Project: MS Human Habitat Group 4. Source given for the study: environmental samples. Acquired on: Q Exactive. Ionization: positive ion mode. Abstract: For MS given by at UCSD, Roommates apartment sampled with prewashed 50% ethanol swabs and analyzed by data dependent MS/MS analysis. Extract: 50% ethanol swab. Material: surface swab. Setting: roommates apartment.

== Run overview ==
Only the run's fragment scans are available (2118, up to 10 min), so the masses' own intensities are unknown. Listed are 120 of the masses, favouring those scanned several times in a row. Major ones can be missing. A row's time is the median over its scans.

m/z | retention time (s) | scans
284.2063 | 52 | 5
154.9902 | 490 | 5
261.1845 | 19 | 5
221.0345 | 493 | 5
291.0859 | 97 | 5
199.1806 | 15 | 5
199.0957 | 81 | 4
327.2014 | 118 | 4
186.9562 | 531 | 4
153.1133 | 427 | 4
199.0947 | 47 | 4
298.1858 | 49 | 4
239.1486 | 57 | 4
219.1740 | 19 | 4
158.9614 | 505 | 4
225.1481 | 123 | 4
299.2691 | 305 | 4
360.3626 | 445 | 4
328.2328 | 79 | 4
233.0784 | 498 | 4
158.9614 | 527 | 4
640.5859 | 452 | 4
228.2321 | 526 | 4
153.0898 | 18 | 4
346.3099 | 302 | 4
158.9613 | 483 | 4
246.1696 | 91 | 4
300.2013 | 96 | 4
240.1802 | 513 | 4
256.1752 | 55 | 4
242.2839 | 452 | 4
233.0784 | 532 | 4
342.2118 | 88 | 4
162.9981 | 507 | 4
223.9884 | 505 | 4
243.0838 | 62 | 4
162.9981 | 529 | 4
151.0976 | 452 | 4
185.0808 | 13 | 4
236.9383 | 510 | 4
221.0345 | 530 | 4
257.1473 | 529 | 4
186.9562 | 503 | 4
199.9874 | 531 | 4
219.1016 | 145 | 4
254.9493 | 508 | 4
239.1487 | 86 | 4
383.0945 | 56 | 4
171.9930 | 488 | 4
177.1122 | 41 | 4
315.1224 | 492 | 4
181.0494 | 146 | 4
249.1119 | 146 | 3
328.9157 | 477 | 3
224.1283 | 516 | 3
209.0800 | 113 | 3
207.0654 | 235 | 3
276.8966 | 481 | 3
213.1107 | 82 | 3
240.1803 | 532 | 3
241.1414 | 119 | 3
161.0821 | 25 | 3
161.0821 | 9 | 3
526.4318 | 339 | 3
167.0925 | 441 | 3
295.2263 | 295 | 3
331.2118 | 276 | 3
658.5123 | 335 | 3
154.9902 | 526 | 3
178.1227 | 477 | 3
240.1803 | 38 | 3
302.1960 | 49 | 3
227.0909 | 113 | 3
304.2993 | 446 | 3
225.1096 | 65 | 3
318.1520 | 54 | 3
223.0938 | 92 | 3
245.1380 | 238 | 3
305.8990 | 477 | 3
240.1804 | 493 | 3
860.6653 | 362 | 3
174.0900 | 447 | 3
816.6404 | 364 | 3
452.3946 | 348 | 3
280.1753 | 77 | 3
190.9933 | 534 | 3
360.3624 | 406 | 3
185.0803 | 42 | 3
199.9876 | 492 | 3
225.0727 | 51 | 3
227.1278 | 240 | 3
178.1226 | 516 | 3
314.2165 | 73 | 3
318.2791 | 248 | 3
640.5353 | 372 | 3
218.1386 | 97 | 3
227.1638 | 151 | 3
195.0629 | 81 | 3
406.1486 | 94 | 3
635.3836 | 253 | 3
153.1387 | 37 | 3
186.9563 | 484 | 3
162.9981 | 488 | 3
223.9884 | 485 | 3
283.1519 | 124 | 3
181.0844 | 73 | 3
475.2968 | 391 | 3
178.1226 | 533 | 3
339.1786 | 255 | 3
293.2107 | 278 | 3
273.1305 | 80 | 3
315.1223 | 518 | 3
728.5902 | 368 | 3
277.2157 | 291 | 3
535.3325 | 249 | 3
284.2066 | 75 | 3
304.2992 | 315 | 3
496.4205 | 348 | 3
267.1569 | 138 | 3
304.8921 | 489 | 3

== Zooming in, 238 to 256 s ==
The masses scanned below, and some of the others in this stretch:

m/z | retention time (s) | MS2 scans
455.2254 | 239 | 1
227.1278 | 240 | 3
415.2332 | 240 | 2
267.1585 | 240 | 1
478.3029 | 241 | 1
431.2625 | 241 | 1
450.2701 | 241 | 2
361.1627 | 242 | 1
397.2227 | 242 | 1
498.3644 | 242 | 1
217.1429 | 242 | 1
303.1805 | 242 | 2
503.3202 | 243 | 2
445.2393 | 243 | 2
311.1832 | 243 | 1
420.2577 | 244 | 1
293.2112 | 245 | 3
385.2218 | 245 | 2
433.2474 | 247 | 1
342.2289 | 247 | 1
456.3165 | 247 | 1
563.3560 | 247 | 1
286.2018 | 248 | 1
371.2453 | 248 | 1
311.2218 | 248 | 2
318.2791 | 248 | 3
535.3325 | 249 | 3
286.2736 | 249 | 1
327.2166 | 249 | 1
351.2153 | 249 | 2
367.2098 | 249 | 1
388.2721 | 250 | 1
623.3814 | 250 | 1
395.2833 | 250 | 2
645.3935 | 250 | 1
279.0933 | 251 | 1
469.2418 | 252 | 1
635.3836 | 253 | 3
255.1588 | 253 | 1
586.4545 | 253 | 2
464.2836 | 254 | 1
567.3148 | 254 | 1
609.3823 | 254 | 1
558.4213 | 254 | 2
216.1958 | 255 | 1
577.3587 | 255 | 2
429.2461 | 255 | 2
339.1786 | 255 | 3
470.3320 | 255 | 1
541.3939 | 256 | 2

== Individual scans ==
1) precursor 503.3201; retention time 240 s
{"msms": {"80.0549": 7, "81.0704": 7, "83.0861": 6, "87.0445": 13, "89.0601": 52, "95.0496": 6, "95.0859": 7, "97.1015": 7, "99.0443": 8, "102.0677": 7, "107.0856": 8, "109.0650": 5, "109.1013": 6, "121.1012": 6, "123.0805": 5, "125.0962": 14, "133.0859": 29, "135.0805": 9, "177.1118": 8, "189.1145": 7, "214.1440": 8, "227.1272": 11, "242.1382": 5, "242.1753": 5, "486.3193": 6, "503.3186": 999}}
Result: Best ion formula, uncertain: C24H48NaO9+. Another ion of the same compound would help confirm this.
Peaks: 503.3186 = precursor; 227.1272 = C12H19O4+; 177.1118 = C8H17O4+; 135.0805 = C9H11O+; 125.0962 = C8H13O+; 123.0805 = C8H11O+; 121.1012 = C9H13+; 109.1013 = C8H13+; 109.0650 = C7H9O+; 107.0856 = C8H11+; 99.0443 = C5H7O2+; 97.1015 = C7H13+; 95.0859 = C7H11+; 95.0496 = C6H7O+; 89.0601 = C4H9O2+; 87.0445 = C4H7O2+; 83.0861 = C6H11+; 81.0704 = C6H9+

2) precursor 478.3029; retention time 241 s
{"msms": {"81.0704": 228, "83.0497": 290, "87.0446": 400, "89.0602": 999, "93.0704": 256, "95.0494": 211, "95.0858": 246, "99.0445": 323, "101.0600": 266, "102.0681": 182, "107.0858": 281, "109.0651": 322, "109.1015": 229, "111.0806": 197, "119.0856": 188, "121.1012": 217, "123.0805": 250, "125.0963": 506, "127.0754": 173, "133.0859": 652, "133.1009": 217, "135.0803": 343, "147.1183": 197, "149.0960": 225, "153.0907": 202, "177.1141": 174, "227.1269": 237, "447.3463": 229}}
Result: Best ion formula, uncertain: C23H44NO9+. A better scan would help confirm this.
Peaks: 227.1269 = C12H19O4+; 177.1141 = C11H15NO+•; 153.0907 = C9H13O2+; 149.0960 = C10H13O+; 135.0803 = C9H11O+; 127.0754 = C7H11O2+; 125.0963 = C8H13O+; 123.0805 = C8H11O+; 121.1012 = C9H13+; 119.0856 = C9H11+; 111.0806 = C7H11O+; 109.1015 = C8H13+; 109.0651 = C7H9O+; 107.0858 = C8H11+; 101.0600 = C5H9O2+; 99.0445 = C5H7O2+; 95.0858 = C7H11+; 95.0494 = C6H7O+; 93.0704 = C7H9+; 89.0602 = C4H9O2+; 87.0446 = C4H7O2+; 83.0497 = C5H7O+; 81.0704 = C6H9+

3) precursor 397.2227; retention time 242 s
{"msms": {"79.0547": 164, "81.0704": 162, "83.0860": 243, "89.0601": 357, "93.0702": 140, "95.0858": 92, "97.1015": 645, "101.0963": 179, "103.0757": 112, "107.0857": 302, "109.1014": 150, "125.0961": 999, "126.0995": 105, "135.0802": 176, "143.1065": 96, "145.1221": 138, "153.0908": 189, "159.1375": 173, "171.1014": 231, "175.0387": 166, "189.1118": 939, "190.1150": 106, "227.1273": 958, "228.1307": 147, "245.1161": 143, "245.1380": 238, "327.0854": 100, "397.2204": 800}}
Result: Best ion formula, uncertain: C21H33O7+. Another ion of the same compound would help confirm this.
Peaks: 397.2204 = precursor; 245.1380 = C12H21O5+; 227.1273 = C12H19O4+; 189.1118 = C9H17O4+; 175.0387 = C10H7O3+; 171.1014 = C9H15O3+; 159.1375 = C9H19O2+; 153.0908 = C9H13O2+; 145.1221 = C8H17O2+; 143.1065 = C8H15O2+; 135.0802 = C9H11O+; 125.0961 = C8H13O+; 109.1014 = C8H13+; 107.0857 = C8H11+; 103.0757 = C5H11O2+; 101.0963 = C6H13O+; 97.1015 = C7H13+; 95.0858 = C7H11+; 93.0702 = C7H9+; 89.0601 = C4H9O2+; 83.0860 = C6H11+; 81.0704 = C6H9+; 79.0547 = C6H7+

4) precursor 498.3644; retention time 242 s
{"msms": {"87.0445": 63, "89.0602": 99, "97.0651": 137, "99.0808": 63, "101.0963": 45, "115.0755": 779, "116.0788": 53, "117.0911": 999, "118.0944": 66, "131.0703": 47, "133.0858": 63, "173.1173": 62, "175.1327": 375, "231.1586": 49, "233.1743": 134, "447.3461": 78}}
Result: Ion C24H52NO9+, likely [M+NH4]+ of C24H48O9; structure open.
Peaks: 233.1743 = C12H25O4+; 231.1586 = C12H23O4+; 175.1327 = C9H19O3+; 173.1173 = C9H17O3+; 131.0703 = C6H11O3+; 117.0911 = C6H13O2+; 115.0755 = C6H11O2+; 101.0963 = C6H13O+; 99.0808 = C6H11O+; 97.0651 = C6H9O+; 89.0602 = C4H9O2+; 87.0445 = C4H7O2+

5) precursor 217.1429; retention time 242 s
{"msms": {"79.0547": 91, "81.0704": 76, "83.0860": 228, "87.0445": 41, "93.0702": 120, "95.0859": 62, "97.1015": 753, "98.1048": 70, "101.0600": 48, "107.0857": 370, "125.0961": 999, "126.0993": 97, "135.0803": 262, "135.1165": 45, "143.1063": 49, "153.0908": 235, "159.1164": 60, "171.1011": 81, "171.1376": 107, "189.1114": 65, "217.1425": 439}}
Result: [M+H]+ of C11H20O4; best candidate, uncertain: azelaic acid monoethyl ester, CCOC(=O)CCCCCCCC(=O)O.
Peaks: 217.1425 = precursor; 189.1114 = C9H17O4+; 171.1376 = C10H19O2+; 171.1011 = C9H15O3+; 153.0908 = C9H13O2+; 143.1063 = C8H15O2+; 135.1165 = C10H15+; 135.0803 = C9H11O+; 125.0961 = C8H13O+; 107.0857 = C8H11+; 101.0600 = C5H9O2+; 97.1015 = C7H13+; 95.0859 = C7H11+; 93.0702 = C7H9+; 87.0445 = C4H7O2+; 83.0860 = C6H11+; 81.0704 = C6H9+; 79.0547 = C6H7+
Candidates for C11H20O4 [M+H]+, with the chance of each: azelaic acid monoethyl ester, CCOC(=O)CCCCCCCC(=O)O 54%; Undecanedioic acid, O=C(O)CCCCCCCCCC(=O)O 3%; other 43%

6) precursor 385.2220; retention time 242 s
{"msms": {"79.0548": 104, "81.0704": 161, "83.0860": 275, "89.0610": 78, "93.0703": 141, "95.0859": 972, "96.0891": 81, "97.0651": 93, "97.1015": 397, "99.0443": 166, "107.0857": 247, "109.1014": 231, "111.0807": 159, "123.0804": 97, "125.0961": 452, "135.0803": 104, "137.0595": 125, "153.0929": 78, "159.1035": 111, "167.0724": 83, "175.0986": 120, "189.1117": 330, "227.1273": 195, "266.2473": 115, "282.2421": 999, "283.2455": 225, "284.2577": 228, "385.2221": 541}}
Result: Best ion formula, uncertain: C20H33O7+. Another ion of the same compound would help confirm this.
Peaks: 385.2221 = precursor; 227.1273 = C12H19O4+; 189.1117 = C9H17O4+; 137.0595 = C8H9O2+; 135.0803 = C9H11O+; 125.0961 = C8H13O+; 123.0804 = C8H11O+; 111.0807 = C7H11O+; 109.1014 = C8H13+; 107.0857 = C8H11+; 99.0443 = C5H7O2+; 97.1015 = C7H13+; 97.0651 = C6H9O+; 95.0859 = C7H11+; 93.0703 = C7H9+; 83.0860 = C6H11+; 81.0704 = C6H9+; 79.0548 = C6H7+

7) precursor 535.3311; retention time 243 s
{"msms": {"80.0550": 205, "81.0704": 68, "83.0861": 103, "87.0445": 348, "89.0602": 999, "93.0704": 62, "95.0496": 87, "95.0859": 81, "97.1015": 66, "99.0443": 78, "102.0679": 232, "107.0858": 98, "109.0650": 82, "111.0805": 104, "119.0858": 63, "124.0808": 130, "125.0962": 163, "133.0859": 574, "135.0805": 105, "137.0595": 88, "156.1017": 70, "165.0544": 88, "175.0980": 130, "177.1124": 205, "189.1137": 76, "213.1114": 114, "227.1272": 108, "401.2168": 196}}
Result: Small ions: 125.0962 C8H13O+, 119.0858 C9H11+, 111.0805 C7H11O+, 109.0650 C7H9O+, 107.0858 C8H11+, 99.0443 C5H7O2+, 97.1015 C7H13+, 95.0859 C7H11+, 95.0496 C6H7O+, 93.0704 C7H9+, 89.0602 C4H9O2+, 87.0445 C4H7O2+, 83.0861 C6H11+, 81.0704 C6H9+. Often a marker: 89.0602 (polyethylene glycol unit); isomers are possible. No formula scored well. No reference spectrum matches.

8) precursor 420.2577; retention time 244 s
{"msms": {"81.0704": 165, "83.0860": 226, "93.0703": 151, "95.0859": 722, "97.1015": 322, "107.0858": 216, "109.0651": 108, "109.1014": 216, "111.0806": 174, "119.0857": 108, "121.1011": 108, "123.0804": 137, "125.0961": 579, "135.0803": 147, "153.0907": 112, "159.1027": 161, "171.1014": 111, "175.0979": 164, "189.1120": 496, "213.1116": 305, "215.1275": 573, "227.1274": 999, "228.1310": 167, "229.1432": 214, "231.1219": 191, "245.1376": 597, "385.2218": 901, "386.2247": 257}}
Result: Best ion formula, uncertain: C20H38NO8+.
Peaks: 385.2218 = C20H33O7+; 245.1376 = C12H21O5+; 231.1219 = C11H19O5+; 229.1432 = C12H21O4+; 227.1274 = C12H19O4+; 215.1275 = C11H19O4+; 213.1116 = C11H17O4+; 189.1120 = C9H17O4+; 171.1014 = C9H15O3+; 159.1027 = C8H15O3+; 153.0907 = C9H13O2+; 135.0803 = C9H11O+; 125.0961 = C8H13O+; 123.0804 = C8H11O+; 121.1011 = C9H13+; 119.0857 = C9H11+; 111.0806 = C7H11O+; 109.1014 = C8H13+; 109.0651 = C7H9O+; 107.0858 = C8H11+; 97.1015 = C7H13+; 95.0859 = C7H11+; 93.0703 = C7H9+; 83.0860 = C6H11+; 81.0704 = C6H9+

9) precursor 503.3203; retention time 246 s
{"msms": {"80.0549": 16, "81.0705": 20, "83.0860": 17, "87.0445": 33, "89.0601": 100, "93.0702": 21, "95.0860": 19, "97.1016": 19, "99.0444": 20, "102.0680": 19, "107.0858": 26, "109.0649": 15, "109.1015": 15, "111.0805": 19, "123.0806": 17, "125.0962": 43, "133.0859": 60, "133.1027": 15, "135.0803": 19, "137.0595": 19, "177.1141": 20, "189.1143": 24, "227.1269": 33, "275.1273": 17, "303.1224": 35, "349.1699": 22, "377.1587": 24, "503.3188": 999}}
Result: Comes out with scan 4, and together they fit one molecule, C24H48O9, as [M+NH4]+ there and [M+Na]+ here. Without that clue: Small ions: 125.0962 C8H13O+, 123.0806 C8H11O+, 111.0805 C7H11O+, 109.1015 C8H13+, 109.0649 C7H9O+, 107.0858 C8H11+, 99.0444 C5H7O2+, 97.1016 C7H13+, 95.0860 C7H11+, 93.0702 C7H9+, 89.0601 C4H9O2+, 87.0445 C4H7O2+, 83.0860 C6H11+, 81.0705 C6H9+. Often a marker: 89.0601 (polyethylene glycol unit); isomers are possible. No formula scored well. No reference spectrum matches.

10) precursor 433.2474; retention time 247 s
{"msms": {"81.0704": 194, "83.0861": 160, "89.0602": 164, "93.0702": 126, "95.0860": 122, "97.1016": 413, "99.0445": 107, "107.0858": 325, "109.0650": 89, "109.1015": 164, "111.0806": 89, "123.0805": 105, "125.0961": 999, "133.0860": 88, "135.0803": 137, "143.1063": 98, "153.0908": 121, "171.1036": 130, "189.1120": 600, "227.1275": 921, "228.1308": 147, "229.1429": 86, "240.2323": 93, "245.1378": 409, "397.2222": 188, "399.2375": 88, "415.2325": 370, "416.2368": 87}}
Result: Probably not a sample metabolite as such: magnesium adduct ion, MgC18H39N3O5S+.

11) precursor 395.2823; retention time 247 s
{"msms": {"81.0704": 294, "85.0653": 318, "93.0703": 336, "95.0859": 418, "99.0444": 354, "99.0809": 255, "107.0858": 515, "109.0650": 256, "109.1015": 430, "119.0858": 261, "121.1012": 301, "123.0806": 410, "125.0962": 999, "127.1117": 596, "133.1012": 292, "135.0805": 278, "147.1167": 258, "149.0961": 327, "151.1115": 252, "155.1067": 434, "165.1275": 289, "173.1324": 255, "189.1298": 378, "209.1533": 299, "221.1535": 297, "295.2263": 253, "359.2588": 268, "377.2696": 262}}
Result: Small ions: 173.1324 C13H17+, 147.1167 C11H15+, 125.0962 C8H13O+, 123.0806 C8H11O+, 121.1012 C9H13+, 119.0858 C9H11+, 109.1015 C8H13+, 109.0650 C7H9O+, 107.0858 C8H11+, 99.0809 C6H11O+, 99.0444 C5H7O2+, 95.0859 C7H11+, 93.0703 C7H9+, 85.0653 C5H9O+, 81.0704 C6H9+. Ranked ion formulas (unconfirmed): C20H43O5S+ 0.18. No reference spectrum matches.

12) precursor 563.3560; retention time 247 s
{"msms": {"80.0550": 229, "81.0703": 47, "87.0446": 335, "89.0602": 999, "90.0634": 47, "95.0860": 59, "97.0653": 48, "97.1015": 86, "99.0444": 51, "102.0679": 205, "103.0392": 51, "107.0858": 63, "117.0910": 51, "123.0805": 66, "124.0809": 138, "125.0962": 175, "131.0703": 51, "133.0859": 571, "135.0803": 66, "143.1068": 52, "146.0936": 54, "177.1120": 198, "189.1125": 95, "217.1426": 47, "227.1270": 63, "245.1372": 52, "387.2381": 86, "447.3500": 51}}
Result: Small ions: 143.1068 C8H15O2+, 125.0962 C8H13O+, 107.0858 C8H11+, 103.0392 C4H7O3+, 99.0444 C5H7O2+, 97.1015 C7H13+, 95.0860 C7H11+, 89.0602 C4H9O2+, 87.0446 C4H7O2+. Often a marker: 89.0602 (polyethylene glycol unit); isomers are possible. Ranked ion formulas (unconfirmed): C32H51O8+ 0.33. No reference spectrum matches.

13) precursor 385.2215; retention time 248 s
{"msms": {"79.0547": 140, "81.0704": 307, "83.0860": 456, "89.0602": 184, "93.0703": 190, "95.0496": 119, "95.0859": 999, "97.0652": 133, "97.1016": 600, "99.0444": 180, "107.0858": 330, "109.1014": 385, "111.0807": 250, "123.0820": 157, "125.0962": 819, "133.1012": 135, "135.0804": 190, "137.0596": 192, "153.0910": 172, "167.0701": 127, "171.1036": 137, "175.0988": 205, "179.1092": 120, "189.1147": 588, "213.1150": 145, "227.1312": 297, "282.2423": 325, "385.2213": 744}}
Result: Best ion formula, uncertain: C20H33O7+. Another ion of the same compound would help confirm this.
Peaks: 385.2213 = precursor; 167.0701 = C9H11O3+; 153.0910 = C9H13O2+; 137.0596 = C8H9O2+; 135.0804 = C9H11O+; 125.0962 = C8H13O+; 111.0807 = C7H11O+; 109.1014 = C8H13+; 107.0858 = C8H11+; 99.0444 = C5H7O2+; 97.1016 = C7H13+; 97.0652 = C6H9O+; 95.0859 = C7H11+; 95.0496 = C6H7O+; 93.0703 = C7H9+; 89.0602 = C4H9O2+; 83.0860 = C6H11+; 81.0704 = C6H9+; 79.0547 = C6H7+

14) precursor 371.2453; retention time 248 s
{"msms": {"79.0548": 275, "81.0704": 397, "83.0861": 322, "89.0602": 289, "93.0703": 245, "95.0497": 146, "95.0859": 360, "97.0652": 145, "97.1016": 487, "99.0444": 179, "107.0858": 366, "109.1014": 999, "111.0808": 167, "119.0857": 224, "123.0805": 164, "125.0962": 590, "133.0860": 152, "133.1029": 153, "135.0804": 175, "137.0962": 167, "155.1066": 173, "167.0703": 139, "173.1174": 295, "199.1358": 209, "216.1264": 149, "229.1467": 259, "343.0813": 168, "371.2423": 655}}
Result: Small ions: 137.0962 C9H13O+, 125.0962 C8H13O+, 123.0805 C8H11O+, 119.0857 C9H11+, 111.0808 C7H11O+, 109.1014 C8H13+, 107.0858 C8H11+, 99.0444 C5H7O2+, 97.1016 C7H13+, 97.0652 C6H9O+, 95.0859 C7H11+, 95.0497 C6H7O+, 93.0703 C7H9+, 89.0602 C4H9O2+, 83.0861 C6H11+, 81.0704 C6H9+, 79.0548 C6H7+. Often a marker: 89.0602 (polyethylene glycol unit); isomers are possible. No formula scored well. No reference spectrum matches.

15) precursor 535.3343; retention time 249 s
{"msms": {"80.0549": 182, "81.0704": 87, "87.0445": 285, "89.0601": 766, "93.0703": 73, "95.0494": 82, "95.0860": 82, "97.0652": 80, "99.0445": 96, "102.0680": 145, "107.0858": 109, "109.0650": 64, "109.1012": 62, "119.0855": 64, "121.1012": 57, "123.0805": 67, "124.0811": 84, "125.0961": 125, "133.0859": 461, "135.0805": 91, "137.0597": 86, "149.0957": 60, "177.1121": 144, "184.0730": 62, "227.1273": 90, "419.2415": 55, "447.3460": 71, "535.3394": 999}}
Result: Small ions: 121.1012 C9H13+, 119.0855 C9H11+, 109.1012 C8H13+, 109.0650 C7H9O+, 107.0858 C8H11+, 99.0445 C5H7O2+, 97.0652 C6H9O+, 95.0860 C7H11+, 95.0494 C6H7O+, 93.0703 C7H9+, 89.0601 C4H9O2+, 87.0445 C4H7O2+, 81.0704 C6H9+. Often a marker: 89.0601 (polyethylene glycol unit); isomers are possible. No formula scored well. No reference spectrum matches.

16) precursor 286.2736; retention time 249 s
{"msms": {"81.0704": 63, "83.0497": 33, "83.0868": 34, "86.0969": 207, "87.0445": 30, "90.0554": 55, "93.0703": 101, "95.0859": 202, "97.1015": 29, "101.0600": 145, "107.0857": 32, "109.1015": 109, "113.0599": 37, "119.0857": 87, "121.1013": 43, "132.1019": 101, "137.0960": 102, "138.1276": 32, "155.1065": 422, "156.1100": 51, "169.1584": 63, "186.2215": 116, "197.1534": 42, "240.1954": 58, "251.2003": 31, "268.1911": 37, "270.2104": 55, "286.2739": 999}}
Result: Ion C17H36NO2+, likely [M+H]+ of C17H35NO2; structure open.
Peaks: 286.2739 = precursor; 186.2215 = C12H28N+; 169.1584 = C11H21O+; 155.1065 = C9H15O2+; 138.1276 = C9H16N+; 137.0960 = C9H13O+; 132.1019 = C6H14NO2+; 121.1013 = C9H13+; 119.0857 = C9H11+; 113.0599 = C6H9O2+; 109.1015 = C8H13+; 107.0857 = C8H11+; 101.0600 = C5H9O2+; 97.1015 = C7H13+; 95.0859 = C7H11+; 93.0703 = C7H9+; 90.0554 = C3H8NO2+; 87.0445 = C4H7O2+; 86.0969 = C5H12N+; 83.0497 = C5H7O+; 81.0704 = C6H9+

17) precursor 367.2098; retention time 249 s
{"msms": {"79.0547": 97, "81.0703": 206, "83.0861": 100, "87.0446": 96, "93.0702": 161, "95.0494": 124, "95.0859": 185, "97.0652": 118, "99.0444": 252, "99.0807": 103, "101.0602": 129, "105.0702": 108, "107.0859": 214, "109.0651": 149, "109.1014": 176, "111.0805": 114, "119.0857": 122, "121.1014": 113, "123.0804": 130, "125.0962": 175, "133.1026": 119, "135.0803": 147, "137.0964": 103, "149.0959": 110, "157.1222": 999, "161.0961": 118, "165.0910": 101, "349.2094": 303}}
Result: Best ion formula, uncertain: C20H31O6+.
Peaks: 165.0910 = C10H13O2+; 161.0961 = C11H13O+; 157.1222 = C9H17O2+; 149.0959 = C10H13O+; 137.0964 = C9H13O+; 135.0803 = C9H11O+; 125.0962 = C8H13O+; 123.0804 = C8H11O+; 121.1014 = C9H13+; 119.0857 = C9H11+; 111.0805 = C7H11O+; 109.1014 = C8H13+; 109.0651 = C7H9O+; 107.0859 = C8H11+; 105.0702 = C8H9+; 101.0602 = C5H9O2+; 99.0807 = C6H11O+; 99.0444 = C5H7O2+; 97.0652 = C6H9O+; 95.0859 = C7H11+; 95.0494 = C6H7O+; 93.0702 = C7H9+; 87.0446 = C4H7O2+; 83.0861 = C6H11+; 81.0703 = C6H9+; 79.0547 = C6H7+

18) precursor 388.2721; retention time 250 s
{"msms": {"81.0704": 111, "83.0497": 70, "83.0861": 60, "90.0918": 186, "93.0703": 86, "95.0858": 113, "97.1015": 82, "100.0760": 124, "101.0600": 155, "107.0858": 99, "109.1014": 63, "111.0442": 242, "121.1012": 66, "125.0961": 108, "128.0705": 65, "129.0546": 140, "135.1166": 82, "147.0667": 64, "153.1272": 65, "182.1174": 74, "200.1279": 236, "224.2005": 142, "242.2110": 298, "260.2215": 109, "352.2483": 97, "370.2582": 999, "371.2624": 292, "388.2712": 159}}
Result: Best ion formula, uncertain: C20H38NO6+.
Peaks: 388.2712 = precursor; 370.2582 = C20H36NO5+; 352.2483 = C20H34NO4+; 260.2215 = C14H30NO3+; 242.2110 = C14H28NO2+; 224.2005 = C14H26NO+; 200.1279 = C10H18NO3+; 182.1174 = C10H16NO2+; 153.1272 = C10H17O+; 135.1166 = C10H15+; 129.0546 = C6H9O3+; 128.0705 = C6H10NO2+; 125.0961 = C8H13O+; 121.1012 = C9H13+; 111.0442 = C6H7O2+; 109.1014 = C8H13+; 107.0858 = C8H11+; 101.0600 = C5H9O2+; 100.0760 = C5H10NO+; 97.1015 = C7H13+; 95.0858 = C7H11+; 93.0703 = C7H9+; 90.0918 = C4H12NO+; 83.0861 = C6H11+; 83.0497 = C5H7O+; 81.0704 = C6H9+

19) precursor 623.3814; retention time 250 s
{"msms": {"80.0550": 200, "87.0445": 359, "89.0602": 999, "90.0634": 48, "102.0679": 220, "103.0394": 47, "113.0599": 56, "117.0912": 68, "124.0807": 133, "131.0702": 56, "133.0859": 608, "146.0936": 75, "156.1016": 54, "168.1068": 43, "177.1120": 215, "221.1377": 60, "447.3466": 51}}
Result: Small ions: 117.0912 C6H13O2+, 113.0599 C6H9O2+, 89.0602 C4H9O2+, 87.0445 C4H7O2+. Often a marker: 89.0602 (polyethylene glycol unit); isomers are possible. No formula scored well. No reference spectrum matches.

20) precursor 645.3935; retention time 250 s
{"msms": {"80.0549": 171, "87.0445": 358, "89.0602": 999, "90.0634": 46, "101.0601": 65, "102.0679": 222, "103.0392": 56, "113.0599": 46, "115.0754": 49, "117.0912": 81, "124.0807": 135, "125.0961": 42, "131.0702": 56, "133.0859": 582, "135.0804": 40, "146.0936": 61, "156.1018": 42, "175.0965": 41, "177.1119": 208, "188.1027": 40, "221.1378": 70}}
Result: Small ions: 117.0912 C6H13O2+, 103.0392 C4H7O3+, 101.0601 C5H9O2+, 89.0602 C4H9O2+, 87.0445 C4H7O2+. Often a marker: 89.0602 (polyethylene glycol unit); isomers are possible. No formula scored well. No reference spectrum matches.

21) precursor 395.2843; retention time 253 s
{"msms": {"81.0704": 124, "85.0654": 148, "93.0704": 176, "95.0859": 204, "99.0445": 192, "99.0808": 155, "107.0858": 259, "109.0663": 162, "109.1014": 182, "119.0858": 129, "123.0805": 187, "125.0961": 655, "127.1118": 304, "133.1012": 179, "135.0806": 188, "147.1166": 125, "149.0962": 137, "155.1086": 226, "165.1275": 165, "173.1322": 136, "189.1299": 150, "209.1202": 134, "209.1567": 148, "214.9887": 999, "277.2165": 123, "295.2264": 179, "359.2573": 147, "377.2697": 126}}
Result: Small ions: 173.1322 C13H17+, 147.1166 C11H15+, 135.0806 C9H11O+, 119.0858 C9H11+, 109.1014 C8H13+, 107.0858 C8H11+, 99.0808 C6H11O+, 99.0445 C5H7O2+, 95.0859 C7H11+, 93.0704 C7H9+, 85.0654 C5H9O+, 81.0704 C6H9+. No formula scored well. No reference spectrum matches.

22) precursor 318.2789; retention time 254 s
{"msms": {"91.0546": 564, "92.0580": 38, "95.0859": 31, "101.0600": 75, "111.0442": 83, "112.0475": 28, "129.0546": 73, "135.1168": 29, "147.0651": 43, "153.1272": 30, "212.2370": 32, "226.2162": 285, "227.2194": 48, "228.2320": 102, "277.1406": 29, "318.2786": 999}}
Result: Ion C21H36NO+, likely [M]+ of C21H36NO; structure open.
Peaks: 318.2786 = precursor; 228.2320 = C14H30NO+; 226.2162 = C14H28NO+; 212.2370 = C14H30N+; 153.1272 = C10H17O+; 135.1168 = C10H15+; 95.0859 = C7H11+; 91.0546 = C7H7+
Candidates for C21H36NO [M]+, with the chance of each: CC(=O)CCCCCCCCCC[N+](C)(C)Cc1ccccc1 (in silico) 21%; other 79%

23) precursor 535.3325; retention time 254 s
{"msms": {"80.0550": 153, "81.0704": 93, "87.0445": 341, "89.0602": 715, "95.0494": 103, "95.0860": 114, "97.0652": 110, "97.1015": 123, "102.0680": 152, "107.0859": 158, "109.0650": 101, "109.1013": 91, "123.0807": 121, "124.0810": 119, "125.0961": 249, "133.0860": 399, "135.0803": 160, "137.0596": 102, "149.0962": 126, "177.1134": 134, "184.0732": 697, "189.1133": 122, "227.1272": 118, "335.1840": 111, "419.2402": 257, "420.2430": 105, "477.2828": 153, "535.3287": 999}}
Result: Small ions: 149.0962 C10H13O+, 123.0807 C8H11O+, 109.1013 C8H13+, 109.0650 C7H9O+, 107.0859 C8H11+, 97.1015 C7H13+, 97.0652 C6H9O+, 95.0860 C7H11+, 95.0494 C6H7O+, 89.0602 C4H9O2+, 87.0445 C4H7O2+, 81.0704 C6H9+. Often a marker: 89.0602 (polyethylene glycol unit); isomers are possible. No formula scored well. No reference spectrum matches.

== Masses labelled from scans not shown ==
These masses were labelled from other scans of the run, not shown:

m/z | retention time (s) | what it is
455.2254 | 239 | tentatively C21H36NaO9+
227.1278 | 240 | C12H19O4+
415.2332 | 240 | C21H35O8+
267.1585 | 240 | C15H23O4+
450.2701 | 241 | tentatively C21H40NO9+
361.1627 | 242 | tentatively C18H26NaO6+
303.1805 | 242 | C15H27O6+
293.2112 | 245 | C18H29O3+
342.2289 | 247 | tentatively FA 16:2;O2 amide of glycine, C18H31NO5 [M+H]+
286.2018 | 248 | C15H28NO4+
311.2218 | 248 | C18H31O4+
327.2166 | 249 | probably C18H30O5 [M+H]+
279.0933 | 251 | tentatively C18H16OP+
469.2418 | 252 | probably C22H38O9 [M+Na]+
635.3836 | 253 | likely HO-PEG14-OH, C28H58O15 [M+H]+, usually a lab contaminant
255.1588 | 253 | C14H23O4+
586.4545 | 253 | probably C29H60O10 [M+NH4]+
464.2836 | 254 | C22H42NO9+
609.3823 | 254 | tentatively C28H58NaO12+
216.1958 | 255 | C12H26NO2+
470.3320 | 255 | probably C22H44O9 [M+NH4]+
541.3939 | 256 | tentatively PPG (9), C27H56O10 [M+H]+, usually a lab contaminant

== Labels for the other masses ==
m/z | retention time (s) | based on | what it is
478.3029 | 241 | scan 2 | tentatively C23H44NO9+
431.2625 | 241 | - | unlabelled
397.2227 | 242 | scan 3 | tentatively C21H33O7+
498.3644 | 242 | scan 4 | probably C24H48O9 [M+NH4]+
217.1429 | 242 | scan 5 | tentatively azelaic acid monoethyl ester, C11H20O4 [M+H]+
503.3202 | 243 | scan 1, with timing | probably [M+Na]+ of the molecule that gives 498.3644 (C24H48O9)
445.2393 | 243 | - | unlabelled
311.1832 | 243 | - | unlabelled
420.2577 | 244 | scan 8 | tentatively C20H38NO8+
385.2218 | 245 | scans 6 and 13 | tentatively C20H33O7+
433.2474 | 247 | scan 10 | probably a magnesium adduct ion
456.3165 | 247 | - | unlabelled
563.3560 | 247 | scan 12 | unlabelled
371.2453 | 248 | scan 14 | unlabelled
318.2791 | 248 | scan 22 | probably C21H36NO [M]+
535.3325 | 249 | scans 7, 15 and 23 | unlabelled
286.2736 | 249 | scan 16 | probably C17H35NO2 [M+H]+
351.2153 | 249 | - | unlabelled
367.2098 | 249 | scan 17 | tentatively C20H31O6+
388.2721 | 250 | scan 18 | tentatively C20H38NO6+
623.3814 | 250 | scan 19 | unlabelled
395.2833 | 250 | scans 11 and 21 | unlabelled
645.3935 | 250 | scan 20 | unlabelled
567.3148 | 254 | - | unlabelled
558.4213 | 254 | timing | probably [M+NH4]+ of the molecule that gives 541.3939 (tentatively PPG (9)), usually a lab contaminant
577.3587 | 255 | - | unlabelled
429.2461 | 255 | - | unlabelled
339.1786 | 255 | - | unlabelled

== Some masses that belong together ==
- At 242 s, 2 masses probably come from one molecule, C24H48O9: 498.3644 [M+NH4]+ and 503.3202 [M+Na]+.
- At 256 s, 2 masses probably come from one molecule, tentatively PPG (9) (C27H56O10), usually a lab contaminant: 541.3939 [M+H]+ and 558.4213 [M+NH4]+.